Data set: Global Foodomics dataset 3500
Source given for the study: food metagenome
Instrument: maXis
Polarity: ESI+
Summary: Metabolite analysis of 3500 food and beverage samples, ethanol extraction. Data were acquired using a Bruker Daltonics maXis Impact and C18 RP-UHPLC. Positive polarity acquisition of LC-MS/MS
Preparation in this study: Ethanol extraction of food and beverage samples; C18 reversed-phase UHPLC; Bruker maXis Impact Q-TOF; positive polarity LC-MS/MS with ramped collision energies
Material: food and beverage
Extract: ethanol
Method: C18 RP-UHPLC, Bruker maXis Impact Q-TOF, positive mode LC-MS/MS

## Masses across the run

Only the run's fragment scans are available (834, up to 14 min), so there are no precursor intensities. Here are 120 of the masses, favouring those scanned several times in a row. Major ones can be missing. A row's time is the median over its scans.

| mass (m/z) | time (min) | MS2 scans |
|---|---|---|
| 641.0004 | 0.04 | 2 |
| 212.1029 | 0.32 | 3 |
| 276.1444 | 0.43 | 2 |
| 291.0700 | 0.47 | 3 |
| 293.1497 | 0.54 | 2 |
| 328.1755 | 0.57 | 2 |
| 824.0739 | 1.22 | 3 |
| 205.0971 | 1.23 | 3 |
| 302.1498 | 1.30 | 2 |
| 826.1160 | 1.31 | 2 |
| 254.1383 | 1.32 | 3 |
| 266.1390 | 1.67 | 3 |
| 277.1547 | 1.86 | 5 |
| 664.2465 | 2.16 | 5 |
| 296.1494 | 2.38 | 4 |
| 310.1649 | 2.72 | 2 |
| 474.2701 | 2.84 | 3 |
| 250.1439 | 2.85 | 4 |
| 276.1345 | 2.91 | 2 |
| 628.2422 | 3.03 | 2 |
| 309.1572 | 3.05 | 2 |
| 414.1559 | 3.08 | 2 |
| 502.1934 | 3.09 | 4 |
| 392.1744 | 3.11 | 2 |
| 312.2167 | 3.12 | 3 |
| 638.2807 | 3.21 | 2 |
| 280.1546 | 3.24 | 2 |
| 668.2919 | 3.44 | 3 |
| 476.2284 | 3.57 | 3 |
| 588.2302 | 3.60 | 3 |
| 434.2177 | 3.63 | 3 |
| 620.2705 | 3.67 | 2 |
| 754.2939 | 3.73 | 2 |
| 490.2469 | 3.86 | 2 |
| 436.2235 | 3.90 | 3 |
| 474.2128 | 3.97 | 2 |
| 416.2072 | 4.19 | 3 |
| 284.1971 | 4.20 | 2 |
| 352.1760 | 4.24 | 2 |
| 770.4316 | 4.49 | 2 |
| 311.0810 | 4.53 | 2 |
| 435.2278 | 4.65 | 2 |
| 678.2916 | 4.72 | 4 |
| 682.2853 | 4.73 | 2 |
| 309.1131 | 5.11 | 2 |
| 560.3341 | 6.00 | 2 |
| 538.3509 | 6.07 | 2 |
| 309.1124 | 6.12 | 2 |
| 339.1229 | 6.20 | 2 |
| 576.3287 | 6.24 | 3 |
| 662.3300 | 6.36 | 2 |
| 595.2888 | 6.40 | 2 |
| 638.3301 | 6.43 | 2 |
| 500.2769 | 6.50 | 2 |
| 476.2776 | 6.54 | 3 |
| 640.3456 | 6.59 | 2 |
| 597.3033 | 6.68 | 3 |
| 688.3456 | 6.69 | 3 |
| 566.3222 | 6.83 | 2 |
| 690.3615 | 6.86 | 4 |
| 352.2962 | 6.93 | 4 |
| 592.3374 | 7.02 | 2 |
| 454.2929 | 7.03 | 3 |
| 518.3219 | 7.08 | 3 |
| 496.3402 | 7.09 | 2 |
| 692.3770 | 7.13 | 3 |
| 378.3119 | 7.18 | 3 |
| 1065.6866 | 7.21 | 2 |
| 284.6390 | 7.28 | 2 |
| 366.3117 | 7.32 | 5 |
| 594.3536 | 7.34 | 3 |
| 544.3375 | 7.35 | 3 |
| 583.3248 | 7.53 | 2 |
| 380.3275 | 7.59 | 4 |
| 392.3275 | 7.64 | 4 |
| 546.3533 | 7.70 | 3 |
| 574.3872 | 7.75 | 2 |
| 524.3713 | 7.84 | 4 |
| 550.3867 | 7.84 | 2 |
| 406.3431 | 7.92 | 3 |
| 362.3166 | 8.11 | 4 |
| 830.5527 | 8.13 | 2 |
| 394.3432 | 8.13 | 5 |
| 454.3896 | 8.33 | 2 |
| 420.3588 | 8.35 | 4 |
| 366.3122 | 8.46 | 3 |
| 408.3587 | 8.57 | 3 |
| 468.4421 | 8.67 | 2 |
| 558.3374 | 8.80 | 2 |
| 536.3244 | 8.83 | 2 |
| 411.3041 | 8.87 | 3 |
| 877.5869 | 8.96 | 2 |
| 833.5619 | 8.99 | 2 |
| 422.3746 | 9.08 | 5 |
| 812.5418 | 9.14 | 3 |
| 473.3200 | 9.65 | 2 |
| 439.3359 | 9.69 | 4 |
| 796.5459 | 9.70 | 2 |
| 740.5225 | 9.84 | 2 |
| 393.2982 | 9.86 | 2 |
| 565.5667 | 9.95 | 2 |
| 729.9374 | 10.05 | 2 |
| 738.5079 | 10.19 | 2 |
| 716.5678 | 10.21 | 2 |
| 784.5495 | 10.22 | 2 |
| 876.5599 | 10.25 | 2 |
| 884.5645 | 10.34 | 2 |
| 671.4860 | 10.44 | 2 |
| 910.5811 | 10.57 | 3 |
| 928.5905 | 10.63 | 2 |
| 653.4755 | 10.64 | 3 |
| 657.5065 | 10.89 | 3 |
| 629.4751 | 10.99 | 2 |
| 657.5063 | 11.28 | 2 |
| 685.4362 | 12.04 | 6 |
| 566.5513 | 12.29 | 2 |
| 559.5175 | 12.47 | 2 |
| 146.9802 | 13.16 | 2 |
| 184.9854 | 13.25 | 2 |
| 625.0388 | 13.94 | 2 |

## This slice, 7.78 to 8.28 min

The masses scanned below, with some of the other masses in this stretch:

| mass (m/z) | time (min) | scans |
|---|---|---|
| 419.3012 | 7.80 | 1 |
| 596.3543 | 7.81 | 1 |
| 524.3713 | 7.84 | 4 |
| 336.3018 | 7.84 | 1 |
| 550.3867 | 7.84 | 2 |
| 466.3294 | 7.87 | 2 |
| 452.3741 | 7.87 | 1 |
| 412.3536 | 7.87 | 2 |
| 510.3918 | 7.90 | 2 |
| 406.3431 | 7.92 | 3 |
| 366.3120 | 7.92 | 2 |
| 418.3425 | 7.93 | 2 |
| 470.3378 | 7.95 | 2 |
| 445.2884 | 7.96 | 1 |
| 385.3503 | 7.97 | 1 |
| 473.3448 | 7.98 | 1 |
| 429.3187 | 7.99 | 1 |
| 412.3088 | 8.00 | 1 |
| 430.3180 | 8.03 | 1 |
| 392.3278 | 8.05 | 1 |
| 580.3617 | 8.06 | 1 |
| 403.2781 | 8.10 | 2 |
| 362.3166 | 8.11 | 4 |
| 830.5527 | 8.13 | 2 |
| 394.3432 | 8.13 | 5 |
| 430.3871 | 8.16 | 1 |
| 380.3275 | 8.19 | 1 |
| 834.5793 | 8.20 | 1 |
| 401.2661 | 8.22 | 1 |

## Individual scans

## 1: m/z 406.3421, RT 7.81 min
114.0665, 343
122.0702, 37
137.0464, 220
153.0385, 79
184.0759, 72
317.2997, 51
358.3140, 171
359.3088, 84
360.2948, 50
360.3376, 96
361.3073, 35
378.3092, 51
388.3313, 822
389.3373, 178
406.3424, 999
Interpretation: Composition C24H44N3O2+; not identified further.
Peak assignments: 114.0665 = C4H8N3O+; 137.0464 = C7H7NO2+•; 184.0759 = C12H10NO+; 360.3376 = C23H42N3+; 388.3313 = C24H42N3O+; 406.3424 = C24H44N3O2+ (precursor)

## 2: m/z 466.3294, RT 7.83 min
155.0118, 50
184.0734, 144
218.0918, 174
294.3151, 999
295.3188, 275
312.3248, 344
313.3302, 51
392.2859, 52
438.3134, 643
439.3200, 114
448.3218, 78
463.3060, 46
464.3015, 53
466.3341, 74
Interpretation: Composition C23H49NO6P+; not identified further. A better scan would help confirm this.

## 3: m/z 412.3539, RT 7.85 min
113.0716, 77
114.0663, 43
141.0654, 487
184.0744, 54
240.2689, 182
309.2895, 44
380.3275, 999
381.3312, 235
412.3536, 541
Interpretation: Candidate ion formulas, none certain: C23H46N3O3+ 0.90. The first would be C23H45N3O3 as [M+H]+. Under C23H46N3O3+: peaks explained: 380.3275 C22H42N3O2+, 309.2895 C19H37N2O+, 240.2689 C16H34N+, 141.0654 C6H9N2O2+, 114.0663 C4H8N3O+, 113.0716 C5H9N2O+. Mass differences fit CH4O to 380.3275.

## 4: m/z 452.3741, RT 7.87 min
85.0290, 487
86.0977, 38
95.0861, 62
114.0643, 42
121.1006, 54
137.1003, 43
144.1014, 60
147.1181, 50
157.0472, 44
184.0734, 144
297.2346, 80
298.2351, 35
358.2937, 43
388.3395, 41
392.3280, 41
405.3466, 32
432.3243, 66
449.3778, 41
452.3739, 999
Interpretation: Composition C27H50NO4+; not identified further. Class: Fatty Acyls.
Peak assignments: 85.0290 = C4H5O2+; 95.0861 = C7H11+; 121.1006 = C9H13+; 144.1014 = C7H14NO2+; 358.2937 = C20H40NO4+; 452.3739 = C27H50NO4+ (precursor)

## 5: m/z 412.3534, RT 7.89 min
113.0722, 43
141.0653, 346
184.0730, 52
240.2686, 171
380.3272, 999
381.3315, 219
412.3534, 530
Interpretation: Candidate ion formulas, none certain: C23H46N3O3+ 0.49. Mass differences fit CH4O to 380.3272. Fragments with one fitting formula: 141.0653 C6H9N2O2+.

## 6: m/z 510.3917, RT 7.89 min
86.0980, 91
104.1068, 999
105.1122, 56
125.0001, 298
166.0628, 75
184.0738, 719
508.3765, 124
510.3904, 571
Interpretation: C26H56NO6P, seen as [M+H]+: LPC O-18:0.
Peak assignments: 104.1068 = C5H14NO+; 125.0001 = C2H6O4P+; 166.0628 = C5H13NO3P+; 184.0738 = C5H15NO4P+; 510.3904 = C26H57NO6P+ (precursor)

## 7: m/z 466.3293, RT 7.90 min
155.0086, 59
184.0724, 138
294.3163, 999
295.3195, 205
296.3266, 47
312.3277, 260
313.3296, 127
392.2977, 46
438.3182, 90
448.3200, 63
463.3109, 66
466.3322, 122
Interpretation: Ion C23H49NO6P+, likely [M+H]+ of C23H48NO6P; structure open. Class: Glycerophospholipids. A better scan would help confirm this.
Peak assignments: 184.0724 = C5H15NO4P+; 294.3163 = C20H40N+; 448.3200 = C23H47NO5P+; 466.3322 = C23H49NO6P+ (precursor)

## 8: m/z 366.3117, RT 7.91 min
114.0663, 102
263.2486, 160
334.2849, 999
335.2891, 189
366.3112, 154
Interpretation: Ion C21H40N3O2+, likely [M+H]+ of C21H39N3O2; structure open.
Peak assignments: 114.0663 = C4H8N3O+; 263.2486 = C17H31N2+; 334.2849 = C20H36N3O+; 366.3112 = C21H40N3O2+ (precursor)

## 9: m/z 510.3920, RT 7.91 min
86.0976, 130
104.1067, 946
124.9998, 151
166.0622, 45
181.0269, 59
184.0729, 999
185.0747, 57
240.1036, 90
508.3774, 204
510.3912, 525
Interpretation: Probably LPC O-18:0, C26H56NO6P, as [M+H]+.
Peak assignments: 104.1067 = C5H14NO+; 124.9998 = C2H6O4P+; 166.0622 = C5H13NO3P+; 181.0269 = C5H10O5P+; 184.0729 = C5H15NO4P+; 510.3912 = C26H57NO6P+ (precursor)

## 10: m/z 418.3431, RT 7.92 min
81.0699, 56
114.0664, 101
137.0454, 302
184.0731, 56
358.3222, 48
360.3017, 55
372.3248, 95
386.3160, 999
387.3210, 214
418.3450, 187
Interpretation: Mass differences fit CH4O to 386.3160. Fragments with one fitting formula: 137.0454 C5H5N4O+, 114.0664 C4H8N3O+, 81.0699 C6H9+.

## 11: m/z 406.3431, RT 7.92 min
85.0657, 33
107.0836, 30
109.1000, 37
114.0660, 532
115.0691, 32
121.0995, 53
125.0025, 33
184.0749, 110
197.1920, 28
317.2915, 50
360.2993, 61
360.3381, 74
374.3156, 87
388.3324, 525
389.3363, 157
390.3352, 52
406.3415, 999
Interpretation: Composition C24H44N3O2+; not identified further.
Peak assignments: 85.0657 = C5H9O+; 114.0660 = C4H8N3O+; 184.0749 = C12H10NO+; 360.3381 = C23H42N3+; 374.3156 = C23H40N3O+; 388.3324 = C24H42N3O+; 406.3415 = C24H44N3O2+ (precursor)

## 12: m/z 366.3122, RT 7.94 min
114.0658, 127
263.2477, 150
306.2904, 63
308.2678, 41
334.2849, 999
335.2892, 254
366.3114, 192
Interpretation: Tentative composition C21H40N3O2+.
Peak assignments: 114.0658 = C4H8N3O+; 263.2477 = C17H31N2+; 306.2904 = C19H36N3+; 334.2849 = C20H36N3O+

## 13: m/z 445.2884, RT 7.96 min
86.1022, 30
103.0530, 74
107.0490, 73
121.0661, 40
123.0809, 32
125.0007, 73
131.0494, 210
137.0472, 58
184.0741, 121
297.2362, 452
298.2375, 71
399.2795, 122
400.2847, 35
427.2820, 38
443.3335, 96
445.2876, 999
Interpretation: Fragments with one fitting formula: 123.0809 C8H11O+, 107.0490 C7H7O+.

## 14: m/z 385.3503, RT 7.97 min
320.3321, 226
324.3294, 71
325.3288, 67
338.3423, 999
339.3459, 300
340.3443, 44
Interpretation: Ion C23H46NO3+, likely [M+H]+ of C23H45NO3; structure open. The selected precursor is its M+1 isotope peak.

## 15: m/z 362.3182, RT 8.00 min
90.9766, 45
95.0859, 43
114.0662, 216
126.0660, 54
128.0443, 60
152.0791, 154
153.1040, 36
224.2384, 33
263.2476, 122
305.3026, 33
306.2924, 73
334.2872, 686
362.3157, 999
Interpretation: Mass differences fit C2H4 to 334.2872. Fragments with one fitting formula: 126.0660 C5H8N3O+, 114.0662 C4H8N3O+, 95.0859 C7H11+.

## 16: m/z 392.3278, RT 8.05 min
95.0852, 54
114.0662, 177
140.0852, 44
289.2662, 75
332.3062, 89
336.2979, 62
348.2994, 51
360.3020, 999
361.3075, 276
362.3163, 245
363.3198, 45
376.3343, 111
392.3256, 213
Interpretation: Candidate ion formulas, none certain: C23H42N3O2+ 0.51. The first would be C23H41N3O2 as [M+H]+. Under C23H42N3O2+: peaks explained: 362.3163 C22H40N3O+, 360.3020 C22H38N3O+, 332.3062 C21H38N3+, 114.0662 C4H8N3O+, 95.0852 C7H11+. Mass differences fit CH2O to 362.3163, CH4O to 360.3020.

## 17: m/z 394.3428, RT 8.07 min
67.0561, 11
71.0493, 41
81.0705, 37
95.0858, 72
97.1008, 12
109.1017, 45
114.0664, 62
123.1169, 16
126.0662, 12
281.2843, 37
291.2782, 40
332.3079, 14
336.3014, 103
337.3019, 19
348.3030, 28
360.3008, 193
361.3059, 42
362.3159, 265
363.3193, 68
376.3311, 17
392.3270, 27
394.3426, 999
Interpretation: Tentative composition C23H44N3O2+.
Peak assignments: 71.0493 = C4H7O+; 81.0705 = C6H9+; 95.0858 = C7H11+; 97.1008 = C7H13+; 109.1017 = C8H13+; 114.0664 = C4H8N3O+; 123.1169 = C9H15+; 126.0662 = C5H8N3O+; 281.2843 = C19H37O+; 336.3014 = C20H38N3O+; 360.3008 = C22H38N3O+; 362.3159 = C22H40N3O+; 376.3311 = C23H42N3O+; 394.3426 = C23H44N3O2+ (precursor)

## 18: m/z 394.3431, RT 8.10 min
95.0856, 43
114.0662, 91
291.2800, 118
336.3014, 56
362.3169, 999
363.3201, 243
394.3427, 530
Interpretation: Candidate ion formulas, none certain: C23H44N3O2+ 0.30. Mass differences fit CH4O to 362.3169. Fragments with one fitting formula: 114.0662 C4H8N3O+.

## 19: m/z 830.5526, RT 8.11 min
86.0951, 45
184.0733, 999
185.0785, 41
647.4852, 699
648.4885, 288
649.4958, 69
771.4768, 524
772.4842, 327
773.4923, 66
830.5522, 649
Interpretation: Tentative composition C42H82NNaO11P+.
Peak assignments: 647.4852 = C37H68NaO7+; 649.4958 = C39H70O5P+; 771.4768 = C39H73NaO11P+; 773.4923 = C39H75NaO11P+; 830.5522 = C42H82NNaO11P+ (precursor)

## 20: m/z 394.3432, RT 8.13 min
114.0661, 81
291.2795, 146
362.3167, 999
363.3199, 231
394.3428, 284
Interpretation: Candidate ion formulas, none certain: C23H44N3O2+ 0.74. The first would be C23H43N3O2 as [M+H]+. Under C23H44N3O2+: assigned ions: 362.3167 C22H40N3O+, 291.2795 C19H35N2+, 114.0661 C4H8N3O+. Mass differences fit CH4O to 362.3167.

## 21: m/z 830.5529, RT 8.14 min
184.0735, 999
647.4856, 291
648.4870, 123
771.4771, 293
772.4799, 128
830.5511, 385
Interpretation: Tentative composition C42H82NNaO11P+.
Peak assignments: 771.4771 = C39H73NaO11P+; 830.5511 = C42H82NNaO11P+ (precursor)

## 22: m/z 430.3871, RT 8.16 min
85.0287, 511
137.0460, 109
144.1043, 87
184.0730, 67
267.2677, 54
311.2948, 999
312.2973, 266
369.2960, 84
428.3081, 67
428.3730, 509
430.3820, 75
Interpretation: Tentative composition C25H52NO4+.
Peak assignments: 85.0287 = C4H5O2+; 267.2677 = C18H35O+; 311.2948 = C20H39O2+
Candidates for C25H52NO4 [M]+, with the chance of each: bis(2-hydroxyethyl)-methyl-(2-octadecanoyloxyethyl)azanium, CCCCCCCCCCCCCCCCCC(=O)OCC[N+](C)(CCO)CCO, p=21%; something else, p=79%

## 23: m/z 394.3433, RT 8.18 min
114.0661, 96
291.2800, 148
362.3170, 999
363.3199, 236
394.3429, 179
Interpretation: Candidate ion formulas, none certain: C23H44N3O2+ 0.76. The first would be C23H43N3O2 as [M+H]+. Under C23H44N3O2+: fragment formulas: 362.3170 C22H40N3O+, 291.2800 C19H35N2+, 114.0661 C4H8N3O+. Mass differences fit CH4O to 362.3170.

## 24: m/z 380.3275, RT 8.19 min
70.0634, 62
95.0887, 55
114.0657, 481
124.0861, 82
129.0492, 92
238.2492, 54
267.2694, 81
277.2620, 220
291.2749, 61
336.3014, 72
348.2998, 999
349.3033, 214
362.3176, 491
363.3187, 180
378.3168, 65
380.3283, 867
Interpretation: Candidate ion formulas, none certain: C22H42N3O2+ 0.87. The first would be C22H41N3O2 as [M+H]+. Under C22H42N3O2+: fragment formulas: 362.3176 C22H40N3O+, 348.2998 C21H38N3O+, 336.3014 C20H38N3O+, 124.0861 C6H10N3+, 114.0657 C4H8N3O+. Mass differences fit H2O to 362.3176, CH4O to 348.2998.

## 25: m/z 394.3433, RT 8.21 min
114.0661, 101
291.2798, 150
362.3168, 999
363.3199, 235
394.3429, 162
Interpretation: Candidate ion formulas, none certain: C23H44N3O2+ 0.77. The first would be C23H43N3O2 as [M+H]+. Under C23H44N3O2+: fragments: 362.3168 C22H40N3O+, 291.2798 C19H35N2+, 114.0661 C4H8N3O+. Mass differences fit CH4O to 362.3168.

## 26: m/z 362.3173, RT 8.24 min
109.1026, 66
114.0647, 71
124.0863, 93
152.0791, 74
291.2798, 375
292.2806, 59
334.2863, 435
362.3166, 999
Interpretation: Candidate ion formulas, none certain: C22H40N3O+ 0.23. Mass differences fit C2H4 to 334.2863.

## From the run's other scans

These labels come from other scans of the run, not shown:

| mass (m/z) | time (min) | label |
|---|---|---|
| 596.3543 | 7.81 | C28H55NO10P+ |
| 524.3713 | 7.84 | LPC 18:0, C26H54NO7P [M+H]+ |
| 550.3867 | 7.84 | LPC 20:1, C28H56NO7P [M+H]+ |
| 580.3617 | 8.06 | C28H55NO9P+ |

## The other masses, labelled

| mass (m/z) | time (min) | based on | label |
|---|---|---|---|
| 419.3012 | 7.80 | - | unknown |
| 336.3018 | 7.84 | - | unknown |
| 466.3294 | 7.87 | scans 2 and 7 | probably C23H48NO6P [M+H]+ |
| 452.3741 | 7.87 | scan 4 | C27H50NO4+ |
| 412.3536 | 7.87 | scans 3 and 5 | unknown |
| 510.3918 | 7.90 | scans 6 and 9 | putatively LPC O-18:0, C26H56NO6P [M+H]+ |
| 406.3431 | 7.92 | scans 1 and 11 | C24H44N3O2+ |
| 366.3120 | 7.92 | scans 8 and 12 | probably C21H39N3O2 [M+H]+ |
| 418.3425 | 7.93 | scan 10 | unknown |
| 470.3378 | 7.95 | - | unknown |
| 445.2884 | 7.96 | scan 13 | unknown |
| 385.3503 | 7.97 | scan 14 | perhaps an isotope peak of C23H46NO3+ |
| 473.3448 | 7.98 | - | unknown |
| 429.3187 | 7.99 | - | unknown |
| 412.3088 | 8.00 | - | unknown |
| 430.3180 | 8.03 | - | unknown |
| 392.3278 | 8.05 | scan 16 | unknown |
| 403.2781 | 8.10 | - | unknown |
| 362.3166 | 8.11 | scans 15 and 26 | unknown |
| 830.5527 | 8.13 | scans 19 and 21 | tentatively C42H82NNaO11P+ |
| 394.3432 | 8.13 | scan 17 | tentatively C23H44N3O2+ |
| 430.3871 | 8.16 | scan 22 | tentatively C25H52NO4+ |
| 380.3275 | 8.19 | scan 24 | unknown |
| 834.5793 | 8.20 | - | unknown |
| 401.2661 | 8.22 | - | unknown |